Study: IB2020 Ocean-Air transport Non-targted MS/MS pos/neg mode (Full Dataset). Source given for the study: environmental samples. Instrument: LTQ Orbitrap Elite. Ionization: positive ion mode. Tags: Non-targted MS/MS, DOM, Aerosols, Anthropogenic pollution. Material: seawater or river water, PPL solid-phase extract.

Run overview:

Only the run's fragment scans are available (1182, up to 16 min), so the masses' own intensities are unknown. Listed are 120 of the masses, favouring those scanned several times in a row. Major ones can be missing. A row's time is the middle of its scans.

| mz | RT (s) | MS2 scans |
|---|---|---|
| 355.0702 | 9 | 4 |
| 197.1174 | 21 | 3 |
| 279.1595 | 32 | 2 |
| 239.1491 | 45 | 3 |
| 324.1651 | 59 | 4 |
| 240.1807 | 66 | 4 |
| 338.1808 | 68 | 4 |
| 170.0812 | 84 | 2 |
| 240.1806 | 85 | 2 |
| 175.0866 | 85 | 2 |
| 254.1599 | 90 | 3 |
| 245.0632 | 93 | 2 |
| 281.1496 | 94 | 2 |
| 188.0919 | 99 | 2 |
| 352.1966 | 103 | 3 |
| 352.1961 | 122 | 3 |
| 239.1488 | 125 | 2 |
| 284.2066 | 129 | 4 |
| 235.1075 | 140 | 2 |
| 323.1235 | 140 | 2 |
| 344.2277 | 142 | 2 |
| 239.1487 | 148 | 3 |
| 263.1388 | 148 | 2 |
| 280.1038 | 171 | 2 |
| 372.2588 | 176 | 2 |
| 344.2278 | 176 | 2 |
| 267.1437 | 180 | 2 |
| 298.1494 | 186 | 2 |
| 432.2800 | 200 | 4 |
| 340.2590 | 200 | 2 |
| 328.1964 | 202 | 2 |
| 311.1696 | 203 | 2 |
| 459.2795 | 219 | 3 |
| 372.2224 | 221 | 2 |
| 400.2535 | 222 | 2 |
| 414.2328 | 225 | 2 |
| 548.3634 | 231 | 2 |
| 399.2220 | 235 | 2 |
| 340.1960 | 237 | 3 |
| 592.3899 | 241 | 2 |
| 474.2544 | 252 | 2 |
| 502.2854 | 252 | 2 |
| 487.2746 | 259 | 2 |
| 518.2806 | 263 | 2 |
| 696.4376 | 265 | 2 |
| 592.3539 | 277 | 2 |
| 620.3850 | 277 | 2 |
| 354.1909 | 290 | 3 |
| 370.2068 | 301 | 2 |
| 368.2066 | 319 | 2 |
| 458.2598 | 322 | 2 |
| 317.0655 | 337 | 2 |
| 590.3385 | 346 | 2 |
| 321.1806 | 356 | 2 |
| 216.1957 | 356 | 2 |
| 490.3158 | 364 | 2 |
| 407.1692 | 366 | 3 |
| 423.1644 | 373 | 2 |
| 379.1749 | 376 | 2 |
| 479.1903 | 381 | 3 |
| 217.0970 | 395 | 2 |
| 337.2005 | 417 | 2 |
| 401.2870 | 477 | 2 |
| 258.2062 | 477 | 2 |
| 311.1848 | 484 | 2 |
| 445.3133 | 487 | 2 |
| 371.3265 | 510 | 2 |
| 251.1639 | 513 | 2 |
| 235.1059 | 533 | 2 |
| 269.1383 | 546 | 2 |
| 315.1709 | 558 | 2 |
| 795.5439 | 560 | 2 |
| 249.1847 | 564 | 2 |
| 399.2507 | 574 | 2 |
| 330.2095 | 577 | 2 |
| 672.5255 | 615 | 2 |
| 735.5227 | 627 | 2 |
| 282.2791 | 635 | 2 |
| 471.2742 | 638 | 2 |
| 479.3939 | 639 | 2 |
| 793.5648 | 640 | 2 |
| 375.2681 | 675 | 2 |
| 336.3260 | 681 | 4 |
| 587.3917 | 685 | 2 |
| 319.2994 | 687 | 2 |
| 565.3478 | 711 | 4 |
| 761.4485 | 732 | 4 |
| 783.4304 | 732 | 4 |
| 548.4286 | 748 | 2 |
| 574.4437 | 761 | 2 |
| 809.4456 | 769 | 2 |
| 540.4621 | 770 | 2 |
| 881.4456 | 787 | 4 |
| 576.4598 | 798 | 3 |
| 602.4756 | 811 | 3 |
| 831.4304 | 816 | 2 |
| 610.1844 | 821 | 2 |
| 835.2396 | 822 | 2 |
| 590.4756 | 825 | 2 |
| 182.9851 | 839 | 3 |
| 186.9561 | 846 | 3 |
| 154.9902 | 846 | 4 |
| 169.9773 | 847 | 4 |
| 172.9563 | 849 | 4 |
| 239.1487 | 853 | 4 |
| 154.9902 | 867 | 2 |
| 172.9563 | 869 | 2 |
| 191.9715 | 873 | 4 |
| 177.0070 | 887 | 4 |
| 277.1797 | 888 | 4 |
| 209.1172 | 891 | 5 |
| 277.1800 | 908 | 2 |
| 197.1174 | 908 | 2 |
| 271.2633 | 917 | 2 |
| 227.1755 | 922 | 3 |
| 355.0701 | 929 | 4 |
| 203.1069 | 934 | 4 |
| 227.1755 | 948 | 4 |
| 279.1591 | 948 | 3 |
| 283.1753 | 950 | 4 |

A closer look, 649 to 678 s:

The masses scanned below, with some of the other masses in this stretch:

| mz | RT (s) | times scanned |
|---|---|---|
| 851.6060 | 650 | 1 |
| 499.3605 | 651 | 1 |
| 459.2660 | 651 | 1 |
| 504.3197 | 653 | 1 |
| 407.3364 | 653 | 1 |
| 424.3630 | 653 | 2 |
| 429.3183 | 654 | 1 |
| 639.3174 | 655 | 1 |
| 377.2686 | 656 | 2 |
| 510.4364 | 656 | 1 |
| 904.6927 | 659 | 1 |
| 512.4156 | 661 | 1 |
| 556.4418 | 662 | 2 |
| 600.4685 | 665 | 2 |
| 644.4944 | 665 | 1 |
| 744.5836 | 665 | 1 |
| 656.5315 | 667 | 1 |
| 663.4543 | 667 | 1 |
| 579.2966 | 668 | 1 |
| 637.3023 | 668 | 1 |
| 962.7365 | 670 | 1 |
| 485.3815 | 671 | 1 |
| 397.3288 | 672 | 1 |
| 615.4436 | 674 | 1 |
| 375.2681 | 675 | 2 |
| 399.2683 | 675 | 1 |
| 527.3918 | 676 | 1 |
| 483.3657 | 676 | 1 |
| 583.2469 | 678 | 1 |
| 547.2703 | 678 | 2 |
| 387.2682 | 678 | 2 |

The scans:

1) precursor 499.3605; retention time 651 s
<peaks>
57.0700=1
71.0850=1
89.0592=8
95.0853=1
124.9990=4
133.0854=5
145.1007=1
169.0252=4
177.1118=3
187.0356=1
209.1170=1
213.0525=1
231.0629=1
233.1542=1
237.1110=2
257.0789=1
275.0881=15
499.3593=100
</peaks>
Small ions: 145.1007 C11H13+, 133.0854 C6H13O3+, 95.0853 C7H11+, 89.0592 C4H9O2+, 71.0850 C5H11+, 57.0700 C4H9+. Often a marker: 133.0854 (polyethylene glycol unit), 89.0592 (polyethylene glycol unit); isomers are possible. Formula: undetermined. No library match.

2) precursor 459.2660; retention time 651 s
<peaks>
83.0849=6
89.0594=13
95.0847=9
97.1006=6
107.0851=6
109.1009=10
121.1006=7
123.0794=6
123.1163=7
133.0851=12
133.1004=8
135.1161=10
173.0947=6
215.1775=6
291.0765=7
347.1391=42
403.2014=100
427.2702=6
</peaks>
Losses from the precursor: C4H8 to 403.2014. Small ions: 135.1161 C10H15+, 133.1004 C10H13+, 133.0851 C6H13O3+, 123.1163 C9H15+, 121.1006 C9H13+, 109.1009 C8H13+, 107.0851 C8H11+, 97.1006 C7H13+, 95.0847 C7H11+, 89.0594 C4H9O2+, 83.0849 C6H11+. Formula: undetermined. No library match.

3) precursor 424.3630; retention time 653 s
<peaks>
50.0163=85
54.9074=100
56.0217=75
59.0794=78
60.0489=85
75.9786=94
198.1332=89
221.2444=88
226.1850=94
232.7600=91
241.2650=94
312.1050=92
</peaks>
The ion is C22H50NO6+. This scan alone may not settle the call.

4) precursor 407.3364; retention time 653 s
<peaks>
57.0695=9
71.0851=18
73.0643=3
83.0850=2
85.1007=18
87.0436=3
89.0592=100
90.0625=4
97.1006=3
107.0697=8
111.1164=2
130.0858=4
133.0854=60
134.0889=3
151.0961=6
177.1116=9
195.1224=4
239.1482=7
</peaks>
[M+H]+, C22H46O6, CCCCCCCCCCCCOCCOCCOCCOCCOCCO, Laureth-5 [level 2] Branching and double-bond position are not determined by this spectrum.
Peak assignments: m/z 57.0695 C4H9+ | m/z 71.0851 C5H11+ | m/z 73.0643 C4H9O+ | m/z 83.0850 C6H11+ | m/z 85.1007 C6H13+ | m/z 87.0436 C4H7O2+ | m/z 97.1006 C7H13+ | m/z 111.1164 C8H15+ | m/z 151.0961 C6H15O4+ | m/z 195.1224 C8H19O5+ | m/z 239.1482 C10H23O6+

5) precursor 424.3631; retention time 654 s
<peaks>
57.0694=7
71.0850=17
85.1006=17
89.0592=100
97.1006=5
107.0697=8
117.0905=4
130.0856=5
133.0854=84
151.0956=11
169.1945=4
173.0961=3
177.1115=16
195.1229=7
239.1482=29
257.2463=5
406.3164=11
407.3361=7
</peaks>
Appears at about the same time as scan 4, and the two masses fit one molecule, C22H46O6, as [M+H]+ there and [M+NH4]+ here. Tentatively Laureth-5, CCCCCCCCCCCCOCCOCCOCCOCCOCCO or a related isomer (C22H46O6, [M+NH4]+). (p = 0.68). Class: Organooxygen compounds.
Peak assignments: m/z 57.0694 C4H9+ | m/z 71.0850 C5H11+ | m/z 85.1006 C6H13+ | m/z 97.1006 C7H13+ | m/z 107.0697 C4H11O3+ | m/z 151.0956 C6H15O4+ | m/z 239.1482 C10H23O6+ | m/z 407.3361 C22H47O6+ (loss of NH3)

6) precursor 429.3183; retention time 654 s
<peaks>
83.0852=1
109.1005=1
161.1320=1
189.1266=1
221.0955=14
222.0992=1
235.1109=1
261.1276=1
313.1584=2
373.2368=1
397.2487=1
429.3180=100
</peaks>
Elutes with scan 4, and the two masses fit one molecule, C22H46O6, as [M+H]+ there and [M+Na]+ here. So this ion is probably C22H46NaO6+.

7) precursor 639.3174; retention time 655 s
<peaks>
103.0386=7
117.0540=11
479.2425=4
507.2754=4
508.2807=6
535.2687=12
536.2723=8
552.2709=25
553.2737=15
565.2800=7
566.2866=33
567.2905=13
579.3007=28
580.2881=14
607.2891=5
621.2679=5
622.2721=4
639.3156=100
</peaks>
Losses from the precursor: CH4O to 607.2891. Small ions: 117.0540 C5H9O3+, 103.0386 C4H7O3+. Formula: undetermined. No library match.

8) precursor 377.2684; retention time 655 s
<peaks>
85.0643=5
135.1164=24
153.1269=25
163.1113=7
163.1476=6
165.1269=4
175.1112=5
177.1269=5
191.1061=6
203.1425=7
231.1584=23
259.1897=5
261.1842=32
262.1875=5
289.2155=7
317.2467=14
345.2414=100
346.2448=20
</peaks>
The ion is C23H37O4+. (p = 0.99).
Peak assignments: m/z 85.0643 C5H9O+ | m/z 135.1164 C10H15+ | m/z 153.1269 C10H17O+ | m/z 163.1113 C11H15O+ | m/z 163.1476 C12H19+ | m/z 165.1269 C11H17O+ | m/z 175.1112 C12H15O+ | m/z 177.1269 C12H17O+ | m/z 191.1061 C12H15O2+ | m/z 203.1425 C14H19O+ | m/z 231.1584 C12H23O4+ | m/z 259.1897 C14H27O4+ | m/z 261.1842 C17H25O2+ | m/z 289.2155 C19H29O2+ (loss of C4H8O2) | m/z 317.2467 C21H33O2+ (loss of C2H4O2) | m/z 345.2414 C22H33O3+ (loss of CH4O)

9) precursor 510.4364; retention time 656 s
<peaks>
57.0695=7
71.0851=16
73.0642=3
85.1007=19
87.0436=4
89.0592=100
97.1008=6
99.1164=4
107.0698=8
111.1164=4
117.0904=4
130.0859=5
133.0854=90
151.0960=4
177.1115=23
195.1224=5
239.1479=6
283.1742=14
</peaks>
Tentatively CCCCCCCCCCCCCCCOCCOCCOCCOCCOCCOCCO or a related isomer (C27H56O7, [M+NH4]+). (p = 0.63). Class: Organooxygen compounds.
Peak assignments: m/z 57.0695 C4H9+ | m/z 71.0851 C5H11+ | m/z 85.1007 C6H13+ | m/z 87.0436 C4H7O2+ | m/z 97.1008 C7H13+ | m/z 107.0698 C4H11O3+ | m/z 151.0960 C6H15O4+ | m/z 195.1224 C8H19O5+ | m/z 239.1479 C10H23O6+ | m/z 283.1742 C12H27O7+

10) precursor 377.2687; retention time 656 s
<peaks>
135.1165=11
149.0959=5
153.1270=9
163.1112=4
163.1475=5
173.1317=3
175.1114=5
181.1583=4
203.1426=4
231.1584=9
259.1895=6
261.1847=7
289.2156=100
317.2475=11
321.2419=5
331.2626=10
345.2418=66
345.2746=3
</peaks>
The ion is C23H37O4+. (p = 0.99).
Peak assignments: m/z 135.1165 C10H15+ | m/z 149.0959 C10H13O+ | m/z 153.1270 C10H17O+ | m/z 163.1475 C12H19+ | m/z 175.1114 C12H15O+ | m/z 181.1583 C12H21O+ | m/z 203.1426 C14H19O+ | m/z 231.1584 C12H23O4+ | m/z 259.1895 C14H27O4+ | m/z 261.1847 C17H25O2+ | m/z 289.2156 C19H29O2+ (loss of C4H8O2) | m/z 321.2419 C20H33O3+ (loss of C3H4O) | m/z 331.2626 C22H35O2+ (loss of CH2O2) | m/z 345.2418 C22H33O3+ (loss of CH4O)

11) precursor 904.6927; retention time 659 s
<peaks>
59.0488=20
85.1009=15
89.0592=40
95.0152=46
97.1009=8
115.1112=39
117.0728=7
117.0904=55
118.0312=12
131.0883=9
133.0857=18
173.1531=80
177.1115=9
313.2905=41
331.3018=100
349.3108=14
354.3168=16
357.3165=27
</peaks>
Small ions: 173.1531 C10H21O2+, 133.0857 C6H13O3+, 117.0904 C6H13O2+, 115.1112 C7H15O+, 97.1009 C7H13+, 89.0592 C4H9O2+, 85.1009 C6H13+, 59.0488 C3H7O+. Often a marker: 133.0857 (polyethylene glycol unit), 89.0592 (polyethylene glycol unit); isomers are possible. Formula: undetermined. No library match.

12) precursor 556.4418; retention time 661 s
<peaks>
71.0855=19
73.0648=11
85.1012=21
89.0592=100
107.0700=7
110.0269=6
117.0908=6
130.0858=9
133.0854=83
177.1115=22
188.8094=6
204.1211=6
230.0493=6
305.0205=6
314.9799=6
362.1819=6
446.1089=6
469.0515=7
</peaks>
Ion C28H62NO9+, likely [M+NH4]+ of C28H58O9; structure open. (p = 0.92). Class: Organooxygen compounds.
Peak assignments: m/z 71.0855 C5H11+ | m/z 73.0648 C4H9O+ | m/z 85.1012 C6H13+ | m/z 89.0592 C4H9O2+ | m/z 107.0700 C4H11O3+ | m/z 117.0908 C6H13O2+ | m/z 133.0854 C6H13O3+ | m/z 177.1115 C8H17O4+
Structure candidates for C28H58O9 [M+NH4]+, most likely first: Octaethylene glycol monododecyl ether, CCCCCCCCCCCCOCCOCCOCCOCCOCCOCCOCCOCCO (51%) | something else (49%)

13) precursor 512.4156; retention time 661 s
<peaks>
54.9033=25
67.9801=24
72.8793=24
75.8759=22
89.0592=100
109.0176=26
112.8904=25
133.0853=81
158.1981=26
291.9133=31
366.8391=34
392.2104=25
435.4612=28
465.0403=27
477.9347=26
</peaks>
Tentatively Dodecylheptaglycol, CCCCCCCCCCCCOCCOCCOCCOCCOCCOCCOCCO or a related isomer (C26H54O8, [M+NH4]+).

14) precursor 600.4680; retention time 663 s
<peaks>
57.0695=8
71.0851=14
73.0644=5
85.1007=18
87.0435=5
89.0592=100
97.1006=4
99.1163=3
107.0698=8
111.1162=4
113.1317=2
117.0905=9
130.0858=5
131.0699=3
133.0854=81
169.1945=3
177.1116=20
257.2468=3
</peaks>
The ion is C30H66NO10+. (p = 1.00). Class: Organooxygen compounds.
Peak assignments: m/z 57.0695 C4H9+ | m/z 71.0851 C5H11+ | m/z 73.0644 C4H9O+ | m/z 85.1007 C6H13+ | m/z 87.0435 C4H7O2+ | m/z 89.0592 C4H9O2+ | m/z 107.0698 C4H11O3+ | m/z 117.0905 C6H13O2+ | m/z 133.0854 C6H13O3+ | m/z 177.1116 C8H17O4+

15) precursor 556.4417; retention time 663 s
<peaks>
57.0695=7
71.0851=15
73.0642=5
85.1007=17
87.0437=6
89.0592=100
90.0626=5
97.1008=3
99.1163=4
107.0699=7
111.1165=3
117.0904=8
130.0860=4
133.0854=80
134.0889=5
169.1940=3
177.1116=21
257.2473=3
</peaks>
Tentatively Octaethylene glycol monododecyl ether, CCCCCCCCCCCCOCCOCCOCCOCCOCCOCCOCCOCCO or a related isomer (C28H58O9, [M+NH4]+). (p = 0.57).
Peak assignments: m/z 57.0695 C4H9+ | m/z 71.0851 C5H11+ | m/z 73.0642 C4H9O+ | m/z 85.1007 C6H13+ | m/z 87.0437 C4H7O2+ | m/z 89.0592 C4H9O2+ | m/z 107.0699 C4H11O3+ | m/z 117.0904 C6H13O2+ | m/z 133.0854 C6H13O3+ | m/z 177.1116 C8H17O4+

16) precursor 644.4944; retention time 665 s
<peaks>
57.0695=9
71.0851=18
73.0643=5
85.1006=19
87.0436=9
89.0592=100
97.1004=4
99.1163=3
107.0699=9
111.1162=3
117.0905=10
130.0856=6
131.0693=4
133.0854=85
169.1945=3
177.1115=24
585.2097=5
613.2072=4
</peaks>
Tentatively CCCCCCCCCCCCOCCOCCOCCOCCOCCOCCOCCOCCOCCOCCO or a related isomer (C32H66O11, [M+NH4]+). (p = 0.52). Class: Organooxygen compounds.
Peak assignments: m/z 57.0695 C4H9+ | m/z 71.0851 C5H11+ | m/z 73.0643 C4H9O+ | m/z 85.1006 C6H13+ | m/z 87.0436 C4H7O2+ | m/z 89.0592 C4H9O2+ | m/z 97.1004 C7H13+ | m/z 107.0699 C4H11O3+ | m/z 117.0905 C6H13O2+ | m/z 131.0693 C6H11O3+ | m/z 133.0854 C6H13O3+ | m/z 177.1115 C8H17O4+

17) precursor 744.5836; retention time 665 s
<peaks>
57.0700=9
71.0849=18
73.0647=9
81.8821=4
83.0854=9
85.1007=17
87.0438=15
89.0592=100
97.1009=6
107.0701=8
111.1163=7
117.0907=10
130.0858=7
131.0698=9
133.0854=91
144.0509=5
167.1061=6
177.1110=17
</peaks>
Ion C38H82NO12+, likely [M+NH4]+ of C38H78O12; structure open. (p = 0.95).
Peak assignments: m/z 57.0700 C4H9+ | m/z 71.0849 C5H11+ | m/z 73.0647 C4H9O+ | m/z 83.0854 C6H11+ | m/z 85.1007 C6H13+ | m/z 87.0438 C4H7O2+ | m/z 89.0592 C4H9O2+ | m/z 97.1009 C7H13+ | m/z 107.0701 C4H11O3+ | m/z 111.1163 C8H15+ | m/z 117.0907 C6H13O2+ | m/z 131.0698 C6H11O3+ | m/z 133.0854 C6H13O3+ | m/z 167.1061 C10H15O2+ | m/z 177.1110 C8H17O4+
Structure candidates for C38H78O12 [M+NH4]+, most likely first: CCCCCCCCCCCCCCCCOCCOCCOCCOCCOCCOCCOCCOCCOCCOCCOCCO (44%) | something else (56%)

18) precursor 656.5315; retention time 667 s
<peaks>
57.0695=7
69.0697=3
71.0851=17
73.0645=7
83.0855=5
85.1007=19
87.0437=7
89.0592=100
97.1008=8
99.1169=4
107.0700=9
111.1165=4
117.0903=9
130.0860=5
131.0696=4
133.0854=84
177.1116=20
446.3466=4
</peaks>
Tentatively CCCCCCCCCCCCCCCCOCCOCCOCCOCCOCCOCCOCCOCCOCCO or a related isomer (C34H70O10, [M+NH4]+). (p = 0.70).
Peak assignments: m/z 57.0695 C4H9+ | m/z 71.0851 C5H11+ | m/z 73.0645 C4H9O+ | m/z 83.0855 C6H11+ | m/z 85.1007 C6H13+ | m/z 87.0437 C4H7O2+ | m/z 97.1008 C7H13+ | m/z 107.0700 C4H11O3+ | m/z 117.0903 C6H13O2+

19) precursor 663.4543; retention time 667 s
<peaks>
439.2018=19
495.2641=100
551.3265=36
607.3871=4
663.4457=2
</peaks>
Putatively Tris(2,4-di-tert-butylphenyl)phosphate (C42H63O4P, [M+H]+): CC(C)(C)c1cc(C(C)(C)C)ccc1OP(=O)(Oc1ccc(C(C)(C)C)cc1C(C)(C)C)Oc1ccc(C(C)(C)C)cc1C(C)(C)C.
Peak assignments: m/z 439.2018 C26H32O4P+ | m/z 495.2641 C30H40O4P+ | m/z 551.3265 C34H48O4P+ | m/z 607.3871 C38H56O4P+ (loss of C4H8) | m/z 663.4457 C42H64O4P+ precursor

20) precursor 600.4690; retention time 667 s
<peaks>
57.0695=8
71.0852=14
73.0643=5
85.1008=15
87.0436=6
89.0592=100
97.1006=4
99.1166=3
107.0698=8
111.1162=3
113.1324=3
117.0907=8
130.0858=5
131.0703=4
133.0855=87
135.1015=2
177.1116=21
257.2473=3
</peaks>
The ion is C30H66NO10+. (p = 1.00).
Peak assignments: m/z 57.0695 C4H9+ | m/z 71.0852 C5H11+ | m/z 73.0643 C4H9O+ | m/z 85.1008 C6H13+ | m/z 87.0436 C4H7O2+ | m/z 89.0592 C4H9O2+ | m/z 97.1006 C7H13+ | m/z 107.0698 C4H11O3+ | m/z 117.0907 C6H13O2+ | m/z 133.0855 C6H13O3+ | m/z 177.1116 C8H17O4+

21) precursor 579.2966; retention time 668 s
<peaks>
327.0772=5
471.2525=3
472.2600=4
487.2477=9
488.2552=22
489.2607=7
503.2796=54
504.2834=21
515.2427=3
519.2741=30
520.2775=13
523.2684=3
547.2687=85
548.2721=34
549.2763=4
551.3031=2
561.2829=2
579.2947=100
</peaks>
Best ion formula, uncertain: C35H39N4O4+. (p = 0.70).
Peak assignments: m/z 487.2477 C32H31N4O+ (loss of C3H8O3) | m/z 519.2741 C33H35N4O2+ (loss of C2H4O2) | m/z 547.2687 C34H35N4O3+ (loss of CH4O) | m/z 579.2947 C35H39N4O4+ precursor
Structure candidates for C35H38N4O4 [M+H]+, most likely first: C=Cc1c2[nH]c(c1C)C=C1NC(=C3c4[nH]c(c(C)c4C(=O)C3C(=O)OC)C=c3[nH]c(c(C)c3CC)=C2)C(CCC=O)C1C (18%) | C=Cc1c2[nH]c(c1C)C=C1NC(=C3c4[nH]c(c(C)c4C(=O)C3C(=O)OC)C=c3[nH]c(c(C=O)c3CC)=C2)C(CCC)C1C (13%) | C=Cc1c(C)c2cc3nc(cc4nc(cc5[nH]c(cc1[nH]2)c(C)c5CC)C(C)=C4CCC(=O)OC)C(CCC(=O)O)=C3C (5%) | CCc1c(C)c2cc3[nH]c(cc4nc(c5c6nc(cc1[nH]2)C(C)=C6CC5)C(CCC(=O)OC)C4C)c(C)c3C=CC(=O)O (3%) | something else (61%)

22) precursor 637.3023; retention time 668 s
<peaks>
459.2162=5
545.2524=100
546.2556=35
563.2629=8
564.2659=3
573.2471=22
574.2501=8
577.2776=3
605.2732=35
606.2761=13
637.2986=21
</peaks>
Ion C37H41N4O6+, likely [M+H]+ of C37H40N4O6; structure open. (p = 0.99). Class: Tetrapyrroles and derivatives.
Peak assignments: m/z 459.2162 C30H27N4O+ | m/z 545.2524 C34H33N4O3+ (loss of C3H8O3) | m/z 563.2629 C34H35N4O4+ (loss of C3H6O2) | m/z 573.2471 C35H33N4O4+ | m/z 605.2732 C36H37N4O5+ (loss of CH4O) | m/z 637.2986 C37H41N4O6+ precursor
Structure candidates for C37H40N4O6 [M+H]+, most likely first: C=Cc1c(C)c2cc3[nH]c(cc4nc(c(CC(=O)OC)c5nc(cc1[nH]2)C(C)=C5C(=O)OC)C(CCC(=O)OC)C4C)c(C)c3C=C (33%) | C=Cc1cc2cc3[nH]c(cc4nc(cc5nc(cc1[nH]2)C(C)=C5CCC(=O)OC)C(CCC(=O)OC)=C4C)c(C)c3CCC(=O)OC (3%) | something else (64%)

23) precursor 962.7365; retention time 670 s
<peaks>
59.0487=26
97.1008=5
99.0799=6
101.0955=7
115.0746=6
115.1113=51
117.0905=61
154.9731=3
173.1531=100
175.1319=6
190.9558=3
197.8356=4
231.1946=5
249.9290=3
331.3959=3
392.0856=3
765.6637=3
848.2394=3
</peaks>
Best ion formula, uncertain: C49H104NO16+. (p = 0.50).
Peak assignments: m/z 59.0487 C3H7O+ | m/z 97.1008 C7H13+ | m/z 99.0799 C6H11O+ | m/z 101.0955 C6H13O+ | m/z 115.0746 C6H11O2+ | m/z 115.1113 C7H15O+ | m/z 117.0905 C6H13O2+ | m/z 173.1531 C10H21O2+ | m/z 175.1319 C9H19O3+ | m/z 231.1946 C13H27O3+
Structure candidates for C49H100O16 [M+NH4]+, most likely first: CCCCOCC(C)OCC(C)OCC(C)OCC(C)OCC(C)OCC(C)OCC(C)OCC(C)OCC(C)OCC(C)OCC(C)OCC(C)OCC(C)OCC(C)OCC(C)O (in silico) (13%) | something else (87%)

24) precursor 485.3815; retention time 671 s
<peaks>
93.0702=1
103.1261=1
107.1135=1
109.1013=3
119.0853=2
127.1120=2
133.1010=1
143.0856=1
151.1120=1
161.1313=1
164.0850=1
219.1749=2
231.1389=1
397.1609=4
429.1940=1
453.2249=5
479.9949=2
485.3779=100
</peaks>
The ion is C26H54NaO6+. This ion alone may not settle the call.

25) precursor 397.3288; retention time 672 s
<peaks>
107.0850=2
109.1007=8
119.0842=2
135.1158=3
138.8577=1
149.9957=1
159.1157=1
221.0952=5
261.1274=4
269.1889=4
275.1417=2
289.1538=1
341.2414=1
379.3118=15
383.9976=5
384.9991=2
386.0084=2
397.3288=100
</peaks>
The ion is C22H46NaO4+. This ion alone may not settle the call.

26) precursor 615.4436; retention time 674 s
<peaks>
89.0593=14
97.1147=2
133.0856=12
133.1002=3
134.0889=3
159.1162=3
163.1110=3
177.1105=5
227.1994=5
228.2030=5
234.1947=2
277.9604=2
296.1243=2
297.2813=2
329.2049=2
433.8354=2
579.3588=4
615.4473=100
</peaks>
Small ions: 163.1110 C11H15O+, 159.1162 C12H15+, 133.1002 C10H13+, 133.0856 C6H13O3+, 89.0593 C4H9O2+. Often a marker: 133.0856 (polyethylene glycol unit), 89.0593 (polyethylene glycol unit); isomers are possible. Formula: undetermined. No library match.

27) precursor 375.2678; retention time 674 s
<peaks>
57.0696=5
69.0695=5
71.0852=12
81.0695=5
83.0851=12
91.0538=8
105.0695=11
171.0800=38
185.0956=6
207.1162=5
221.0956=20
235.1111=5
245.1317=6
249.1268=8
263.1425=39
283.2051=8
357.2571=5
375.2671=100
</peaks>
Best ion formula, uncertain: C27H35O+. (p = 0.76).
Peak assignments: m/z 57.0696 C4H9+ | m/z 69.0695 C5H9+ | m/z 71.0852 C5H11+ | m/z 81.0695 C6H9+ | m/z 83.0851 C6H11+ | m/z 91.0538 C7H7+ | m/z 105.0695 C8H9+ | m/z 171.0800 C12H11O+ | m/z 185.0956 C13H13O+ | m/z 207.1162 C16H15+ | m/z 221.0956 C16H13O+ | m/z 235.1111 C17H15O+ | m/z 245.1317 C19H17+ | m/z 249.1268 C18H17O+ | m/z 263.1425 C19H19O+ | m/z 283.2051 C20H27O+ (loss of C7H8) | m/z 357.2571 C27H33+ (loss of H2O) | m/z 375.2671 C27H35O+ precursor

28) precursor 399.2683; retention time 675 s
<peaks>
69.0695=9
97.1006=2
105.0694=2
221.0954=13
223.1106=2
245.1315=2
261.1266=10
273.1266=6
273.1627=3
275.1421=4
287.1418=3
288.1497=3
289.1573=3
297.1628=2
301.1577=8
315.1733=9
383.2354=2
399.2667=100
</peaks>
Level 4: C29H35O+.
Peak assignments: m/z 69.0695 C5H9+ | m/z 97.1006 C7H13+ | m/z 105.0694 C8H9+ | m/z 221.0954 C16H13O+ | m/z 223.1106 C16H15O+ | m/z 245.1315 C19H17+ | m/z 261.1266 C19H17O+ | m/z 273.1266 C20H17O+ | m/z 273.1627 C21H21+ | m/z 275.1421 C20H19O+ | m/z 287.1418 C21H19O+ | m/z 288.1497 C21H20O+• | m/z 289.1573 C21H21O+ | m/z 297.1628 C23H21+ | m/z 301.1577 C22H21O+ (loss of C7H14) | m/z 315.1733 C23H23O+ (loss of C6H12) | m/z 383.2354 C28H31O+ (loss of CH4) | m/z 399.2667 C29H35O+ precursor

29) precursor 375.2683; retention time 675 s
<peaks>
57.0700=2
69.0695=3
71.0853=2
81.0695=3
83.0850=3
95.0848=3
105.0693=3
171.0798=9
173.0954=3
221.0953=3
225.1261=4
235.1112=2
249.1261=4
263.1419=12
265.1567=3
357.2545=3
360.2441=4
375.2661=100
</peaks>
Best ion formula, uncertain: C27H35O+. This scan alone may not settle the call. (p = 0.75).
Peak assignments: m/z 57.0700 C4H9+ | m/z 69.0695 C5H9+ | m/z 71.0853 C5H11+ | m/z 81.0695 C6H9+ | m/z 83.0850 C6H11+ | m/z 95.0848 C7H11+ | m/z 105.0693 C8H9+ | m/z 171.0798 C12H11O+ | m/z 173.0954 C12H13O+ | m/z 221.0953 C16H13O+ | m/z 225.1261 C16H17O+ | m/z 235.1112 C17H15O+ | m/z 249.1261 C18H17O+ | m/z 263.1419 C19H19O+ | m/z 265.1567 C19H21O+ | m/z 360.2441 C26H32O+• | m/z 375.2661 C27H35O+ precursor

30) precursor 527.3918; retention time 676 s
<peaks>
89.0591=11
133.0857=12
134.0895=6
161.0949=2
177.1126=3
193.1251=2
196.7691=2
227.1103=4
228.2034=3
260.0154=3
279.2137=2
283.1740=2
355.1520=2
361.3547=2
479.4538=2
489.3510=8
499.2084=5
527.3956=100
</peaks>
Small ions: 161.0949 C11H13O+, 133.0857 C6H13O3+, 89.0591 C4H9O2+. Often a marker: 133.0857 (polyethylene glycol unit), 89.0591 (polyethylene glycol unit); isomers are possible. Formula: undetermined. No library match.

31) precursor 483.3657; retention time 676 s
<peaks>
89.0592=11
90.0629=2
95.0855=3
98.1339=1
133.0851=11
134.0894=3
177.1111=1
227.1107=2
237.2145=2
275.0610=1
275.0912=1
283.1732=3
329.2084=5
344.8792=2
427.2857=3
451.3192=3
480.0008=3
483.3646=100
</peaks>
Best ion formula, uncertain: C26H52NaO6+.

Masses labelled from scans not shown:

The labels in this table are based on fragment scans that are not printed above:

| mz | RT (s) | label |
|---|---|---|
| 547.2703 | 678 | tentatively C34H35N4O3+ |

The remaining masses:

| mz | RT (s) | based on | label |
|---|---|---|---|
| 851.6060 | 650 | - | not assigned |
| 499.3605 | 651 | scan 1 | not assigned |
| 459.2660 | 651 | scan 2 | not assigned |
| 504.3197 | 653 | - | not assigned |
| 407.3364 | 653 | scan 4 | putatively Laureth-5 or an isomer, C22H46O6 [M+H]+, usually a lab contaminant |
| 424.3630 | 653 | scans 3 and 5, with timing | probably [M+NH4]+ of the molecule that gives 407.3364 (putatively Laureth-5 or an isomer), usually a lab contaminant |
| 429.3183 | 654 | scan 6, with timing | probably [M+Na]+ of the molecule that gives 407.3364 (putatively Laureth-5 or an isomer), usually a lab contaminant |
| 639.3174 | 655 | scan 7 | not assigned |
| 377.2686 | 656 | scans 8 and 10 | C23H37O4+ |
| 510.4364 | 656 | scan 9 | tentatively CCCCCCCCCCCCCCCOCCOCCOCCOCCOCCOCCO or an isomer, C27H56O7 [M+NH4]+, usually a lab contaminant |
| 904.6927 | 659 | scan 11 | not assigned |
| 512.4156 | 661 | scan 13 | tentatively Dodecylheptaglycol or an isomer, C26H54O8 [M+NH4]+, usually a lab contaminant |
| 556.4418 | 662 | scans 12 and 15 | tentatively Octaethylene glycol monododecyl ether or an isomer, C28H58O9 [M+NH4]+, usually a lab contaminant |
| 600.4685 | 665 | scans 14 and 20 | C30H66NO10+ |
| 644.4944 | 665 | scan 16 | tentatively CCCCCCCCCCCCOCCOCCOCCOCCOCCOCCOCCOCCOCCOCCO or an isomer, C32H66O11 [M+NH4]+, usually a lab contaminant |
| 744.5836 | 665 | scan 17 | probably C38H78O12 [M+NH4]+ |
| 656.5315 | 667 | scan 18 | tentatively CCCCCCCCCCCCCCCCOCCOCCOCCOCCOCCOCCOCCOCCOCCO or an isomer, C34H70O10 [M+NH4]+, usually a lab contaminant |
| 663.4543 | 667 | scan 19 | putatively Tris(2,4-di-tert-butylphenyl)phosphate, C42H63O4P [M+H]+, usually a lab contaminant |
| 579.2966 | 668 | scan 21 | tentatively C35H39N4O4+ |
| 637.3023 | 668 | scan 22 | probably C37H40N4O6 [M+H]+ |
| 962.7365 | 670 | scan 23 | tentatively C49H104NO16+ |
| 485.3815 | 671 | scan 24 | probably C26H54NaO6+ |
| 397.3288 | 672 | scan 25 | probably C22H46NaO4+ |
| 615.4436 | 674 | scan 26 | not assigned |
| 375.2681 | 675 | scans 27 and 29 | tentatively C27H35O+ |
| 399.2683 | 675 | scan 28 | C29H35O+ |
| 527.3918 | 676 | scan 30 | not assigned |
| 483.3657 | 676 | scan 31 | tentatively C26H52NaO6+ |
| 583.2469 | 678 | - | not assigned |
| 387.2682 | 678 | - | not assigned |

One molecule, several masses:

- At 653 s, 3 masses probably come from one molecule, putatively Laureth-5 or an isomer (C22H46O6), usually a lab contaminant: 407.3364 [M+H]+, 429.3183 [M+Na]+ and 424.3630 [M+NH4]+.